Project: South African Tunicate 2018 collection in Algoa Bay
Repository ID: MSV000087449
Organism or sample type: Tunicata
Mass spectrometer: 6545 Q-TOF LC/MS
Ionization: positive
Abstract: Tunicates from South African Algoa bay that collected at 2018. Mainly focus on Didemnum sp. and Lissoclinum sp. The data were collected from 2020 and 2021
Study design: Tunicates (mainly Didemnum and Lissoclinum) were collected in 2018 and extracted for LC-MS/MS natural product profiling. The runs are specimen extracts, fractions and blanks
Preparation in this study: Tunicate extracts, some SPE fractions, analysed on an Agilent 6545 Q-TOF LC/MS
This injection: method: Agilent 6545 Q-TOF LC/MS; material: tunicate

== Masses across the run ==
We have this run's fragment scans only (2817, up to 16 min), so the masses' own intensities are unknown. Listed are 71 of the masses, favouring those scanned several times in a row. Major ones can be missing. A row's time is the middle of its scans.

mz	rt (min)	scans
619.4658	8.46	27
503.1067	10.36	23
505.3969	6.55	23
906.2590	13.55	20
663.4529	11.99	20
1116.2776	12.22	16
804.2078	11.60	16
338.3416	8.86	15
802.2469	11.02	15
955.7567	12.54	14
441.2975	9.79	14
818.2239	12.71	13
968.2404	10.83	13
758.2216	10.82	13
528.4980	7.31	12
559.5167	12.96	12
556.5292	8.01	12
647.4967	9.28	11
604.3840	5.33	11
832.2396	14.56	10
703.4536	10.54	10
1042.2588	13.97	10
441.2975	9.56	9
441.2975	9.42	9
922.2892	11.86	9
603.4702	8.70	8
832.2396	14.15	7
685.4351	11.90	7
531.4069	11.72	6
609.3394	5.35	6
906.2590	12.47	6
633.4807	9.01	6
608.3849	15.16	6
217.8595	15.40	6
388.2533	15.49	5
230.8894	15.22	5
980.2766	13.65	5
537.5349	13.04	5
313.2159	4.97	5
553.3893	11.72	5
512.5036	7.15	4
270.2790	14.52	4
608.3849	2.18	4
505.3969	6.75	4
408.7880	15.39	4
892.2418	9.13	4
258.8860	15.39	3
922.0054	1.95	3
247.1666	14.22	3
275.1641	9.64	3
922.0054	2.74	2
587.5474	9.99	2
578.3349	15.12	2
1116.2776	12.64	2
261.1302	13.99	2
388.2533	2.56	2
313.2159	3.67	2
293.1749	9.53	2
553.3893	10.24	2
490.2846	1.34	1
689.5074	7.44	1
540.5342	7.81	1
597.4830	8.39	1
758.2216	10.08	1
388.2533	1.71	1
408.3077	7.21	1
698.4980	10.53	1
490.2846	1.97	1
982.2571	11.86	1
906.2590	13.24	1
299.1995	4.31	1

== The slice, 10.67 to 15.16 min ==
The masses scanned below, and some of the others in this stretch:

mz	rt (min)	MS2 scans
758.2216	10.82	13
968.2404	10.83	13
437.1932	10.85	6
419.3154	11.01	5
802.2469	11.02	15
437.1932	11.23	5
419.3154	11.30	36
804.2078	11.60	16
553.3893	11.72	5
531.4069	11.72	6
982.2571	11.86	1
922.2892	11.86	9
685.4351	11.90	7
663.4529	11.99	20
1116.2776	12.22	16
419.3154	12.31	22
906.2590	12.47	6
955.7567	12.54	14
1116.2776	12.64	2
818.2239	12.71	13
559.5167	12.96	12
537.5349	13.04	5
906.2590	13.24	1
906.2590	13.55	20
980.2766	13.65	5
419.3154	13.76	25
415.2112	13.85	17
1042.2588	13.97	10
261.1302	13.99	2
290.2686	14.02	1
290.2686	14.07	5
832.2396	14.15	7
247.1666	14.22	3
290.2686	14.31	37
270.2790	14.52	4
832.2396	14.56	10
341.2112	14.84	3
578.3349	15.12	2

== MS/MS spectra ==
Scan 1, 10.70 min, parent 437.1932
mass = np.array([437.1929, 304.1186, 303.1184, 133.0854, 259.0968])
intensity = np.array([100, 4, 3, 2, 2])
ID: Best ion formula, uncertain: C24H30NaO6+. This scan alone may not settle the call.
Chance of each structure for C24H30O6 [M+Na]+:
Eplerenone, COC(=O)C1CC2=CC(=O)CCC2(C)C23OC2CC2(C)C(CCC24CCC(=O)O4)C13: 15%
something else: 85%
Annotated peaks:
437.1929: C24H30NaO6+ precursor
303.1184: C15H20NaO5+
259.0968: C15H15O4+

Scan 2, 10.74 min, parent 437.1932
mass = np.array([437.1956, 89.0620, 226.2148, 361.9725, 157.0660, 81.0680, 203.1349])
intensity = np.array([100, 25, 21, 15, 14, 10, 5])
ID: Best ion formula, uncertain: C24H30NaO6+.

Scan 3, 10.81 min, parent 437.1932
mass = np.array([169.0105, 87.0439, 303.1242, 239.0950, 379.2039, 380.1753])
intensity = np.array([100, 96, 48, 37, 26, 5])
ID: Best ion formula, uncertain: C24H30NaO6+. This scan alone may not settle the call.
Annotated peaks:
303.1242: C17H19O5+
169.0105: C5H6NaO5+
87.0439: C4H7O2+

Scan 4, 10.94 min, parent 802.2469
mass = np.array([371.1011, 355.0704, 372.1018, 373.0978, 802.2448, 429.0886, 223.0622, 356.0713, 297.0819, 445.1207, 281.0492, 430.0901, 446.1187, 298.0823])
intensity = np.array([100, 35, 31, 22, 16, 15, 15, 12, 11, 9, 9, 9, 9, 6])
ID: Likely siloxane background ion. This scan alone may not settle the call.

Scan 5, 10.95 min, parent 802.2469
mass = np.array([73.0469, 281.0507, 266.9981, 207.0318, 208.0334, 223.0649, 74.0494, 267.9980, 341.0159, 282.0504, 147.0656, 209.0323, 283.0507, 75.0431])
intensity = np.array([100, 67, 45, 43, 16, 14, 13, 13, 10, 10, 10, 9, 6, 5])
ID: Likely siloxane background ion.

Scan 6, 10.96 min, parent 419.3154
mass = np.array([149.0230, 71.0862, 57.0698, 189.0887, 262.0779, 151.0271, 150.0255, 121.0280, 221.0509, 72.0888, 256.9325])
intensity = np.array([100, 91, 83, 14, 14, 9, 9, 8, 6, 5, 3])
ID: Small ions: 71.0862 C5H11+, 57.0698 C4H9+.

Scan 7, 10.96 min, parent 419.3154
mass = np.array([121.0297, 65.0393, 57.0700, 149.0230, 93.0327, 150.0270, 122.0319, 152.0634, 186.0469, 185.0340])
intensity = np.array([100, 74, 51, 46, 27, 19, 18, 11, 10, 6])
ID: Diisononyl phthalate, C26H42O4, [M+H]+, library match (level 2). SMILES CC(C)CCCCCCOC(=O)c1ccccc1C(=O)OCCCCCCC(C)C Regioisomers cannot be ruled out by MS2. Belongs to Benzenoids > Benzene and substituted derivatives.
Annotated peaks:
149.0230: C8H5O3+
93.0327: C6H5O+
65.0393: C5H5+
57.0700: C4H9+

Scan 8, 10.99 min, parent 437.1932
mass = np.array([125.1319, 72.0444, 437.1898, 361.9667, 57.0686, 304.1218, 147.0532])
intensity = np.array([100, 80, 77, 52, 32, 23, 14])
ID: Small ions: 125.1319 C9H17+, 72.0444 C3H6NO+.

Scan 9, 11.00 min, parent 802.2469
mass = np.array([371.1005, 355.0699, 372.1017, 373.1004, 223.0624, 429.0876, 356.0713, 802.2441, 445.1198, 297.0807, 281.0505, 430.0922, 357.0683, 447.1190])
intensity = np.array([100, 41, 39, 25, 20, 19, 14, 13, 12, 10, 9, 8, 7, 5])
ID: Likely siloxane background ion. This scan alone may not settle the call.

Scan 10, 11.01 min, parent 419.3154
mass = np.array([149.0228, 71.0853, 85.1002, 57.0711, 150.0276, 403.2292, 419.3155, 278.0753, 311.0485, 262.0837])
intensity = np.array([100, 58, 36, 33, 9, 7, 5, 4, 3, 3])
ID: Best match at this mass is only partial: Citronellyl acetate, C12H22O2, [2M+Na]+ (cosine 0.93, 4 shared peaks). Formula candidates: C26H43O4+, score 0.76. If right, neutral C26H42O4, [M+H]+. Assuming C26H43O4+: assigned ions: 149.0228 C8H5O3+, 85.1002 C6H13+, 71.0853 C5H11+.

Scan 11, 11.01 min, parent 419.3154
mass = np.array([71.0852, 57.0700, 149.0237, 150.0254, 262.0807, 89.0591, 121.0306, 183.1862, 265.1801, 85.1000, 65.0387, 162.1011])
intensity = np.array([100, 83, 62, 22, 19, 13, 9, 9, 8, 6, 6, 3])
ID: C26H42O4, seen as [M+H]+. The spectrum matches Diisononyl phthalate, CC(C)CCCCCCOC(=O)c1ccccc1C(=O)OCCCCCCC(C)C (MSI level 2). Regioisomers cannot be ruled out by MS2. Compound class: Benzenoids / Benzene and substituted derivatives.
Annotated peaks:
149.0237: C8H5O3+
71.0852: C5H11+
65.0387: C5H5+
57.0700: C4H9+

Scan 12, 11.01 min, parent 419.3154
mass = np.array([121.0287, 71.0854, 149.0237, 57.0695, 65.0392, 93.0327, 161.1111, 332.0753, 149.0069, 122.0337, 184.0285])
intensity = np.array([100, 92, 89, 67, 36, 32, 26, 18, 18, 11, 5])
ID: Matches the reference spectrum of Diisononyl phthalate. Formula C26H42O4, ion [M+H]+, structure CC(C)CCCCCCOC(=O)c1ccccc1C(=O)OCCCCCCC(C)C. Isomers are not excluded. Compound class: Benzenoids > Benzene and substituted derivatives.
Annotated peaks:
149.0237: C8H5O3+
121.0287: C7H5O2+
93.0327: C6H5O+
71.0854: C5H11+
65.0392: C5H5+
57.0695: C4H9+

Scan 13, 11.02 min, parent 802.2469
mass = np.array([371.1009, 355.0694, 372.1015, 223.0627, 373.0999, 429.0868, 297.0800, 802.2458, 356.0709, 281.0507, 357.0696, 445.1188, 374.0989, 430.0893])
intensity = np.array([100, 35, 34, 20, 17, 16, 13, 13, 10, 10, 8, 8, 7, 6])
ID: Likely siloxane background ion. This scan alone may not settle the call.

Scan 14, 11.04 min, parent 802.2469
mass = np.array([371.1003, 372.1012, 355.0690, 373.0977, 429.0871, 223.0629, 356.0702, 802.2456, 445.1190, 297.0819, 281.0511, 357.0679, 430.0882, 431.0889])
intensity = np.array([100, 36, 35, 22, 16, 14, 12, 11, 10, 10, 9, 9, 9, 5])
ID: Likely siloxane background ion. This scan alone may not settle the call.

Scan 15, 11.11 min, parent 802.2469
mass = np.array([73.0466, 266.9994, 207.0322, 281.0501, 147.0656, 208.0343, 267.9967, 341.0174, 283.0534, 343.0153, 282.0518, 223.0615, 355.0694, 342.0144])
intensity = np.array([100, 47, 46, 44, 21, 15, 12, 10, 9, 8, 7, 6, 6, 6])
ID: Likely siloxane background ion.

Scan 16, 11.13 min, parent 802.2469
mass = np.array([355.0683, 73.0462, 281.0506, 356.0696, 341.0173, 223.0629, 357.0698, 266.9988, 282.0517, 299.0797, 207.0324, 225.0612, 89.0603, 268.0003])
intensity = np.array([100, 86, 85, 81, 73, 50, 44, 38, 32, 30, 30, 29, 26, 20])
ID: Small ions: 89.0603 C4H9O2+. Often a marker: 89.0603 (polyethylene glycol unit); isomers are possible.

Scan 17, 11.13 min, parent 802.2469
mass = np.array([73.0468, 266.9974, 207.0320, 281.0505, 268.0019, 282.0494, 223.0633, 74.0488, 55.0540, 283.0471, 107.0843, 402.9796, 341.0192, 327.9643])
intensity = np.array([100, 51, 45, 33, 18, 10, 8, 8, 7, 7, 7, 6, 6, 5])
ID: Likely siloxane background ion.

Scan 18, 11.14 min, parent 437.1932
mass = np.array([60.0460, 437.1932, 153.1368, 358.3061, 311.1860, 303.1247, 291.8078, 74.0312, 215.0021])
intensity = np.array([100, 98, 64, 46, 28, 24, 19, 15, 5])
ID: Best ion formula, uncertain: C24H30NaO6+. This scan alone may not settle the call. Some main peaks are unassigned, so the spectrum may be mixed.

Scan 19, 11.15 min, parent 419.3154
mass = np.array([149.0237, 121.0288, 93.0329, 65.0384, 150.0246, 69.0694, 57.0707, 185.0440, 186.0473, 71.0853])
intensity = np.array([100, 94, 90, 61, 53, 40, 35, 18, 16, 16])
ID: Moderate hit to Diisononyl phthalate, CC(C)CCCCCCOC(=O)c1ccccc1C(=O)OCCCCCCC(C)C; C26H42O4 as [M+H]+. The formula is firmer than the structure. Compound class: Benzenoids / Benzene and substituted derivatives.
Annotated peaks:
149.0237: C8H5O3+
121.0288: C7H5O2+
93.0329: C6H5O+
71.0853: C5H11+
65.0384: C5H5+
57.0707: C4H9+

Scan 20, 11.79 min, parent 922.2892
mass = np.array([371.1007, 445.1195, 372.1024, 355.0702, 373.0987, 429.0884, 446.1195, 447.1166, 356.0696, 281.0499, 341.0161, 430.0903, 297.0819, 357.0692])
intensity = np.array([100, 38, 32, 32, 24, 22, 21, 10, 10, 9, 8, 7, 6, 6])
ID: Likely siloxane background ion. This scan alone may not settle the call.

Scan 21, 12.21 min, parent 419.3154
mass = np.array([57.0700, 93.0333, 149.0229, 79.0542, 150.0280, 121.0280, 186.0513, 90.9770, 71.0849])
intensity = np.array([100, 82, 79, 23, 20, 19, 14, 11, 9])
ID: C26H42O4, [M+H]+: Diisononyl phthalate or an isomer (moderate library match). CC(C)CCCCCCOC(=O)c1ccccc1C(=O)OCCCCCCC(C)C. Class: Benzenoids > Benzene and substituted derivatives.
Annotated peaks:
149.0229: C8H5O3+
121.0280: C7H5O2+
93.0333: C6H5O+
71.0849: C5H11+
57.0700: C4H9+

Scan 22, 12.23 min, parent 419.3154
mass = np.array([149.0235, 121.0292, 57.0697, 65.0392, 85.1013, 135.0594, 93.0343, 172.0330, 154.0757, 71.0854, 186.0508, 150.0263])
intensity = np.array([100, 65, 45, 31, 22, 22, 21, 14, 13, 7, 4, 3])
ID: Level 2: Diisononyl phthalate | C26H42O4 | [M+H]+ | CC(C)CCCCCCOC(=O)c1ccccc1C(=O)OCCCCCCC(C)C No standard was run, so an isomer is possible. Belongs to Benzenoids / Benzene and substituted derivatives.
Annotated peaks:
149.0235: C8H5O3+
121.0292: C7H5O2+
93.0343: C6H5O+
85.1013: C6H13+
65.0392: C5H5+
57.0697: C4H9+

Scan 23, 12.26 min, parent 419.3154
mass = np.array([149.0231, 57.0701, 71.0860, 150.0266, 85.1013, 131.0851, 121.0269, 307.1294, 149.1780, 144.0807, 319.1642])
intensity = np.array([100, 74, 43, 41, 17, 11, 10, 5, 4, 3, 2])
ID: [M+H]+, C26H42O4, c1(C(=O)OCCCCCCC(C)C)ccccc1C(=O)OCCCCCCC(C)C, Diisononyl phthalate [level 2] Could also be Maxacalcitol (C=C1C(=CC=C2CCCC3(C)C2CCC3C(C)OCCC(C)(C)O)CC(O)CC1O). (Benzenoids / Benzene and substituted derivatives).
Annotated peaks:
149.0231: C8H5O3+
85.1013: C6H13+
71.0860: C5H11+
57.0701: C4H9+

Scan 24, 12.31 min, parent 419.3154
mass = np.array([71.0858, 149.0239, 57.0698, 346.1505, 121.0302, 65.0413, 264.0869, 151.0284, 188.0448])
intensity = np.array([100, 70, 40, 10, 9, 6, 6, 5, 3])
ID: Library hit: Diisononyl phthalate; C26H42O4; [M+H]+; CC(C)CCCCCCOC(=O)c1ccccc1C(=O)OCCCCCCC(C)C. Stereochemistry is not determined. (Benzene and substituted derivatives).
Annotated peaks:
149.0239: C8H5O3+
71.0858: C5H11+
57.0698: C4H9+

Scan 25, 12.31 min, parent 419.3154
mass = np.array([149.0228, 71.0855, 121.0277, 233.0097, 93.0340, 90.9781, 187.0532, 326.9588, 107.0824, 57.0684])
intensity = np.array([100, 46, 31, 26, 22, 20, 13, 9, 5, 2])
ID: C26H43O4+; most likely C26H42O4 as [M+H]+. No structure assigned. Class: Benzene and substituted derivatives.
Chance of each structure for C26H42O4 [M+H]+:
Diisononyl phthalate, CC(C)CCCCCCOC(=O)c1ccccc1C(=O)OCCCCCCC(C)C: 26%
Octyl decyl phthalate, CCCCCCCCCCOC(=O)c1ccccc1C(=O)OCCCCCCCC: 5%
Dinonyl phthalate, CCCCCCCCCOC(=O)c1ccccc1C(=O)OCCCCCCCCC: 4%
something else: 65%
Annotated peaks:
149.0228: C8H5O3+
121.0277: C7H5O2+
93.0340: C6H5O+
71.0855: C5H11+

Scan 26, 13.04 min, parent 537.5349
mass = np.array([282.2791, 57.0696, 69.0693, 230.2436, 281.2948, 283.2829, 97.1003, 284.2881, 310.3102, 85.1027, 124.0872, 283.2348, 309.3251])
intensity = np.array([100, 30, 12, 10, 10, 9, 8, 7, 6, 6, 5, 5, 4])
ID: C34H69N2O2+; most likely C34H68N2O2 as [M+H]+. No structure assigned.
Chance of each structure for C34H68N2O2 [M+H]+:
N-[2-(hexadecanoylamino)ethyl]hexadecanamide, CCCCCCCCCCCCCCCC(=O)NCCNC(=O)CCCCCCCCCCCCCCC: 50%
something else: 50%
Annotated peaks:
310.3102: C20H40NO+
309.3251: C20H41N2+
282.2791: C18H36NO+
281.2948: C18H37N2+
97.1003: C7H13+
69.0693: C5H9+
57.0696: C4H9+

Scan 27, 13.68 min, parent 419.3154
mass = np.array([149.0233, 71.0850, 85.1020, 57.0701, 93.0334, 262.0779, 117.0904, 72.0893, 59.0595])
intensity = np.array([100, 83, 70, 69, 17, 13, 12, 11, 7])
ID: The ion is best explained as C26H43O4+.
Annotated peaks:
149.0233: C8H5O3+
117.0904: C6H13O2+
93.0334: C6H5O+
85.1020: C6H13+
71.0850: C5H11+
57.0701: C4H9+

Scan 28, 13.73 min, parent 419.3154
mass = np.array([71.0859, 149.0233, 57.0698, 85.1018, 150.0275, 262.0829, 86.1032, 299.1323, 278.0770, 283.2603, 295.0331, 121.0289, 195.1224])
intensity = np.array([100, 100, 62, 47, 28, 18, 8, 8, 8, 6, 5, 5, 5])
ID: C26H42O4, seen as [M+H]+. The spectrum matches Diisononyl phthalate, CC(C)CCCCCCOC(=O)c1ccccc1C(=O)OCCCCCCC(C)C (MSI level 2). Isomers are not excluded. Class: Benzenoids / Benzene and substituted derivatives.
Annotated peaks:
149.0233: C8H5O3+
121.0289: C7H5O2+
85.1018: C6H13+
71.0859: C5H11+
57.0698: C4H9+

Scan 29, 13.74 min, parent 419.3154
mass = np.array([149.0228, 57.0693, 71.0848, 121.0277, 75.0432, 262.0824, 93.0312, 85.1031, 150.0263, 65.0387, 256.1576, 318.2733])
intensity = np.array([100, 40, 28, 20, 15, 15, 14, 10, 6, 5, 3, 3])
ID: Neutral formula C26H42O4 ([M+H]+); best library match Diisononyl phthalate, SMILES CC(C)CCCCCCOC(=O)c1ccccc1C(=O)OCCCCCCC(C)C. No standard was run, so an isomer is possible. Class: Benzenoids > Benzene and substituted derivatives.
Annotated peaks:
149.0228: C8H5O3+
121.0277: C7H5O2+
71.0848: C5H11+
65.0387: C5H5+
57.0693: C4H9+

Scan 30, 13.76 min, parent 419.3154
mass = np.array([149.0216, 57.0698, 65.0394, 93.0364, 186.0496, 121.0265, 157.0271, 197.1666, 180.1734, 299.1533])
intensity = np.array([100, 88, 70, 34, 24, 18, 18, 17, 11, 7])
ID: Diisononyl phthalate, C26H42O4, [M+H]+, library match (level 2). SMILES CC(C)CCCCCCOC(=O)c1ccccc1C(=O)OCCCCCCC(C)C No standard was run, so an isomer is possible. (Benzenoids > Benzene and substituted derivatives).
Annotated peaks:
65.0394: C5H5+
57.0698: C4H9+

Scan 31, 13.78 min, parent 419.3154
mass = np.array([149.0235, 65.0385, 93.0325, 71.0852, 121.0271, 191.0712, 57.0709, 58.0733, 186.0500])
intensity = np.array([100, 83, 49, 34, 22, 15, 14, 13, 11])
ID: [M+H]+ of Diisononyl phthalate (C26H42O4); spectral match. CC(C)CCCCCCOC(=O)c1ccccc1C(=O)OCCCCCCC(C)C No standard was run, so an isomer is possible. Class: Benzene and substituted derivatives.
Annotated peaks:
149.0235: C8H5O3+
93.0325: C6H5O+
71.0852: C5H11+
65.0385: C5H5+

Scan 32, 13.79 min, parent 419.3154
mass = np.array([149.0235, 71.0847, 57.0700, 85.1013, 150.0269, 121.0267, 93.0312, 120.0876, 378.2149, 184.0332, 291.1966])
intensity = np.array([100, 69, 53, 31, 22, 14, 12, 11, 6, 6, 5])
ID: Neutral formula C26H42O4 ([M+H]+); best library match Diisononyl phthalate, SMILES CC(C)CCCCCCOC(=O)c1ccccc1C(=O)OCCCCCCC(C)C. Alternative with the same formula: Maxacalcitol (C=C1C(=CC=C2CCCC3(C)C2CCC3C(C)OCCC(C)(C)O)CC(O)CC1O). Belongs to Benzenoids > Benzene and substituted derivatives.
Annotated peaks:
149.0235: C8H5O3+
85.1013: C6H13+
71.0847: C5H11+
57.0700: C4H9+

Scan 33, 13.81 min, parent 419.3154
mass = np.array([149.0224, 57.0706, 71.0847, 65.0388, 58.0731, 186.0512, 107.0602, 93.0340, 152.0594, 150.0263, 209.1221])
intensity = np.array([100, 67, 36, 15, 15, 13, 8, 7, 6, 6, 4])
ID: C26H42O4, seen as [M+H]+. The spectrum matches Diisononyl phthalate, C(=O)(OCCCCCCC(C)C)c1ccccc1C(=O)OCCCCCCC(C)C (MSI level 2). A positional isomer or stereoisomer could give the same spectrum. Compound class: Benzenoids / Benzene and substituted derivatives.
Annotated peaks:
149.0224: C8H5O3+
93.0340: C6H5O+
71.0847: C5H11+
65.0388: C5H5+
57.0706: C4H9+

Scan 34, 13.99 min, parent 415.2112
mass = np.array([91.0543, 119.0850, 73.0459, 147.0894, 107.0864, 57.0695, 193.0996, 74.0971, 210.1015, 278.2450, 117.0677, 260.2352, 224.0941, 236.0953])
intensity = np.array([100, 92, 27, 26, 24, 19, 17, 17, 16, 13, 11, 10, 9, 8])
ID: The ion is C24H31O6+.
Annotated peaks:
119.0850: C9H11+
107.0864: C8H11+
91.0543: C7H7+
57.0695: C4H9+

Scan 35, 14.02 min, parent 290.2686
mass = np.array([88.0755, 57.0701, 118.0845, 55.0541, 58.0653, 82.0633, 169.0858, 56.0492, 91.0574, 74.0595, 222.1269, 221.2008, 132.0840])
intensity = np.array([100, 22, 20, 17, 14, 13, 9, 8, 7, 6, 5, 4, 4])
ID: The ion is C16H36NO3+. Class: Organonitrogen compounds.
Annotated peaks:
88.0755: C4H10NO+
74.0595: C3H8NO+
58.0653: C3H8N+
57.0701: C4H9+
56.0492: C3H6N+
55.0541: C4H7+

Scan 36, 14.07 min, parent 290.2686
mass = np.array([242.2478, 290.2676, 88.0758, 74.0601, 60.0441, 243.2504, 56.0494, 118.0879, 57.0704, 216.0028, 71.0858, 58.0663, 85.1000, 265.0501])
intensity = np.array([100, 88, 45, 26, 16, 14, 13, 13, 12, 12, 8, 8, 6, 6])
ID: The ion is C16H36NO3+. Class: Organonitrogen compounds.
Chance of each structure for C16H35NO3 [M+H]+:
N,N-bis(2-hydroxyethyl)dodecan-1-amine oxide, CCCCCCCCCCCC[N+]([O-])(CCO)CCO: 38%
something else: 62%
Annotated peaks:
290.2676: C16H36NO3+ precursor
242.2478: C15H32NO+
88.0758: C4H10NO+
74.0601: C3H8NO+
71.0858: C5H11+
60.0441: C2H6NO+
57.0704: C4H9+
56.0494: C3H6N+

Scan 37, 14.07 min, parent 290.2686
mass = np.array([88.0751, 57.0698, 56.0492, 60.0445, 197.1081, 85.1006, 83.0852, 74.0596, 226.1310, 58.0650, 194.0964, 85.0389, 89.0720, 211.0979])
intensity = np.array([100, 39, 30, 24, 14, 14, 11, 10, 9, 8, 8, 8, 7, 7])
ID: The ion is C16H36NO3+.
Annotated peaks:
88.0751: C4H10NO+
85.1006: C6H13+
83.0852: C6H11+
74.0596: C3H8NO+
60.0445: C2H6NO+
58.0650: C3H8N+
57.0698: C4H9+
56.0492: C3H6N+

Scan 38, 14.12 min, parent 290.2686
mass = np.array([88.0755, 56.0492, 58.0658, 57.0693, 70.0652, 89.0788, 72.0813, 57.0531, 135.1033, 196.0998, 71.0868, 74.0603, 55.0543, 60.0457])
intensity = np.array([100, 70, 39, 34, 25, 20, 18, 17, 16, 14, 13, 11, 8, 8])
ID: The ion is C16H36NO3+. Class: Organonitrogen compounds.
Annotated peaks:
88.0755: C4H10NO+
74.0603: C3H8NO+
72.0813: C4H10N+
70.0652: C4H8N+
58.0658: C3H8N+
57.0693: C4H9+
56.0492: C3H6N+
55.0543: C4H7+

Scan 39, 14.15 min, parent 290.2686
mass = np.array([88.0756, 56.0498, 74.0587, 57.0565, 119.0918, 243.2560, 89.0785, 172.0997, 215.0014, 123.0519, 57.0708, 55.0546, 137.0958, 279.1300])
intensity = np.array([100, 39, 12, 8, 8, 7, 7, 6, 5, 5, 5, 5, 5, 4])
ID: The ion is C16H36NO3+. Class: Organonitrogen compounds.
Annotated peaks:
137.0958: C9H13O+
88.0756: C4H10NO+
57.0708: C4H9+
56.0498: C3H6N+
55.0546: C4H7+

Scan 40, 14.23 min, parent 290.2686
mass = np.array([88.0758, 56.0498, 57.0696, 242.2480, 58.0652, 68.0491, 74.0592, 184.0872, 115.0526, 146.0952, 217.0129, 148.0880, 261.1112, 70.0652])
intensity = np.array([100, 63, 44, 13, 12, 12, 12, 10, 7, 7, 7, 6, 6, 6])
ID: The ion is C16H36NO3+.
Annotated peaks:
242.2480: C15H32NO+
88.0758: C4H10NO+
74.0592: C3H8NO+
70.0652: C4H8N+
68.0491: C4H6N+
58.0652: C3H8N+
57.0696: C4H9+
56.0498: C3H6N+

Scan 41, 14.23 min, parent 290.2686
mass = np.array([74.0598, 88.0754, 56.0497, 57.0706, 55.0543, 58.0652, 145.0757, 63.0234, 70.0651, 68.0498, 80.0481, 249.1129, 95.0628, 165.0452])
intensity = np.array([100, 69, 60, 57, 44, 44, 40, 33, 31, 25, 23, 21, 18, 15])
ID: The ion is C16H36NO3+.
Chance of each structure for C16H35NO3 [M+H]+:
2-[decyl-[2-(2-hydroxyethoxy)ethyl]amino]ethanol, CCCCCCCCCCN(CCO)CCOCCO: 6%
2-[2-hydroxyethyl(3-nonoxypropyl)amino]ethanol, CCCCCCCCCOCCCN(CCO)CCO: 4%
something else: 90%
Annotated peaks:
88.0754: C4H10NO+
74.0598: C3H8NO+
70.0651: C4H8N+
68.0498: C4H6N+
63.0234: C5H3+
58.0652: C3H8N+
57.0706: C4H9+
56.0497: C3H6N+
55.0543: C4H7+

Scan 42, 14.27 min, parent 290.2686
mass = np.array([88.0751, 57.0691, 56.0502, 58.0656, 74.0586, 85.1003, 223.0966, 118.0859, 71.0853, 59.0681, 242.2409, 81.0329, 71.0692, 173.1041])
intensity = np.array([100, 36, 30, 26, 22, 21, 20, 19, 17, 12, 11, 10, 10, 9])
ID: The ion is C16H36NO3+. Class: Organonitrogen compounds.
Annotated peaks:
118.0859: C5H12NO2+
88.0751: C4H10NO+
85.1003: C6H13+
81.0329: C5H5O+
71.0853: C5H11+
58.0656: C3H8N+
57.0691: C4H9+
56.0502: C3H6N+

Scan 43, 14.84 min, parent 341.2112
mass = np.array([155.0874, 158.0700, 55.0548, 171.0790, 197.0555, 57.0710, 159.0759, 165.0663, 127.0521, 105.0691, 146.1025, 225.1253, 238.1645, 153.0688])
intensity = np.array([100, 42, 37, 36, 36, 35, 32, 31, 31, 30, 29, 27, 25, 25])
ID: Best ion formula, uncertain: C22H29O3+. Some main peaks are unassigned, so the spectrum may be mixed.

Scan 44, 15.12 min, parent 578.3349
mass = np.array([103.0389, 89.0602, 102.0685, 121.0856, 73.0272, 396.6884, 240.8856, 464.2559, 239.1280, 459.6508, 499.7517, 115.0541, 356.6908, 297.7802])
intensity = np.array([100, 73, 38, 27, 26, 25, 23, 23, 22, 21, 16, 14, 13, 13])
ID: Small ions: 121.0856 C5H13O3+, 115.0541 C9H7+, 103.0389 C4H7O3+, 89.0602 C4H9O2+. Often a marker: 89.0602 (polyethylene glycol unit); isomers are possible.

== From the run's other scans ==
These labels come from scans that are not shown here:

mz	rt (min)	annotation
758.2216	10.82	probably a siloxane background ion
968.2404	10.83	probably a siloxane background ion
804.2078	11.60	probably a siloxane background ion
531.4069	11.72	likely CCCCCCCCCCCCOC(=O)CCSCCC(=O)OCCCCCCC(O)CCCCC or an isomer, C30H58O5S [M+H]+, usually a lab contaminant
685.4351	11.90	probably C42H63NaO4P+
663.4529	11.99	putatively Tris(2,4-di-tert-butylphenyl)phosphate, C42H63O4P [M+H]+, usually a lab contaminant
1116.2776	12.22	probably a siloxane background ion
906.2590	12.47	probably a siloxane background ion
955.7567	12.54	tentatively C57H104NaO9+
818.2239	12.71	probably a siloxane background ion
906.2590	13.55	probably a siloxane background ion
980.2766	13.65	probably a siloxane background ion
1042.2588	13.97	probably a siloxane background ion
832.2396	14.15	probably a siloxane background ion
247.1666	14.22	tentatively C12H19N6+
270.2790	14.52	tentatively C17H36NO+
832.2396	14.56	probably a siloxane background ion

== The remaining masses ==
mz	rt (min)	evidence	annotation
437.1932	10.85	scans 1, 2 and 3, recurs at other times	tentatively C24H30NaO6+ (perhaps background, or a peak's tail)
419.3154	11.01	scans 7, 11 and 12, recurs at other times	putatively Diisononyl phthalate or an isomer, C26H42O4 [M+H]+, usually a lab contaminant (perhaps background, or a peak's tail)
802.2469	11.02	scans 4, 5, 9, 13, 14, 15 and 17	probably a siloxane background ion
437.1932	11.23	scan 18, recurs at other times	tentatively C24H30NaO6+ (the spectrum may be mixed) (perhaps background, or a peak's tail)
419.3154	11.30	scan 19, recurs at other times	tentatively Diisononyl phthalate or an isomer, C26H42O4 [M+H]+, usually a lab contaminant (perhaps background, or a peak's tail)
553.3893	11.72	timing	probably [M+Na]+ of the molecule that gives 531.4069 (likely CCCCCCCCCCCCOC(=O)CCSCCC(=O)OCCCCCCC(O)CCCCC or an isomer), usually a lab contaminant
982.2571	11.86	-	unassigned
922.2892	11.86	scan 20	probably a siloxane background ion
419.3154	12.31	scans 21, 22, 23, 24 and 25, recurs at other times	putatively Diisononyl phthalate or an isomer, C26H42O4 [M+H]+, usually a lab contaminant (perhaps background, or a peak's tail)
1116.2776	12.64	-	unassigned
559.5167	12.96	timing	probably [M+Na]+ of the molecule that gives 537.5349 (C34H68N2O2)
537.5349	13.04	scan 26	probably C34H68N2O2 [M+H]+
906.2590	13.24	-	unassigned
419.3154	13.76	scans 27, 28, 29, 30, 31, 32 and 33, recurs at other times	putatively Diisononyl phthalate or an isomer, C26H42O4 [M+H]+, usually a lab contaminant (perhaps background, or a peak's tail)
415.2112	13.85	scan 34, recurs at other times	C24H31O6+ (perhaps background, or a peak's tail)
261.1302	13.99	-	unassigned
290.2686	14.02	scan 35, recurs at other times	C16H36NO3+ (perhaps background, or a peak's tail)
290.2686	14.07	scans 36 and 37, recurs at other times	C16H36NO3+ (perhaps background, or a peak's tail)
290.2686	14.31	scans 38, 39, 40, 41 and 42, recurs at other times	C16H36NO3+ (perhaps background, or a peak's tail)
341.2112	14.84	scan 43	tentatively C22H29O3+ (the spectrum may be mixed)
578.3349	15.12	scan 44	unassigned

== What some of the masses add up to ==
- At 11.72 min, 2 masses probably come from one molecule, likely CCCCCCCCCCCCOC(=O)CCSCCC(=O)OCCCCCCC(O)CCCCC or an isomer (C30H58O5S), usually a lab contaminant: 531.4069 [M+H]+ and 553.3893 [M+Na]+.
- At 13.04 min, 2 masses probably come from one molecule, C34H68N2O2: 537.5349 [M+H]+ and 559.5167 [M+Na]+.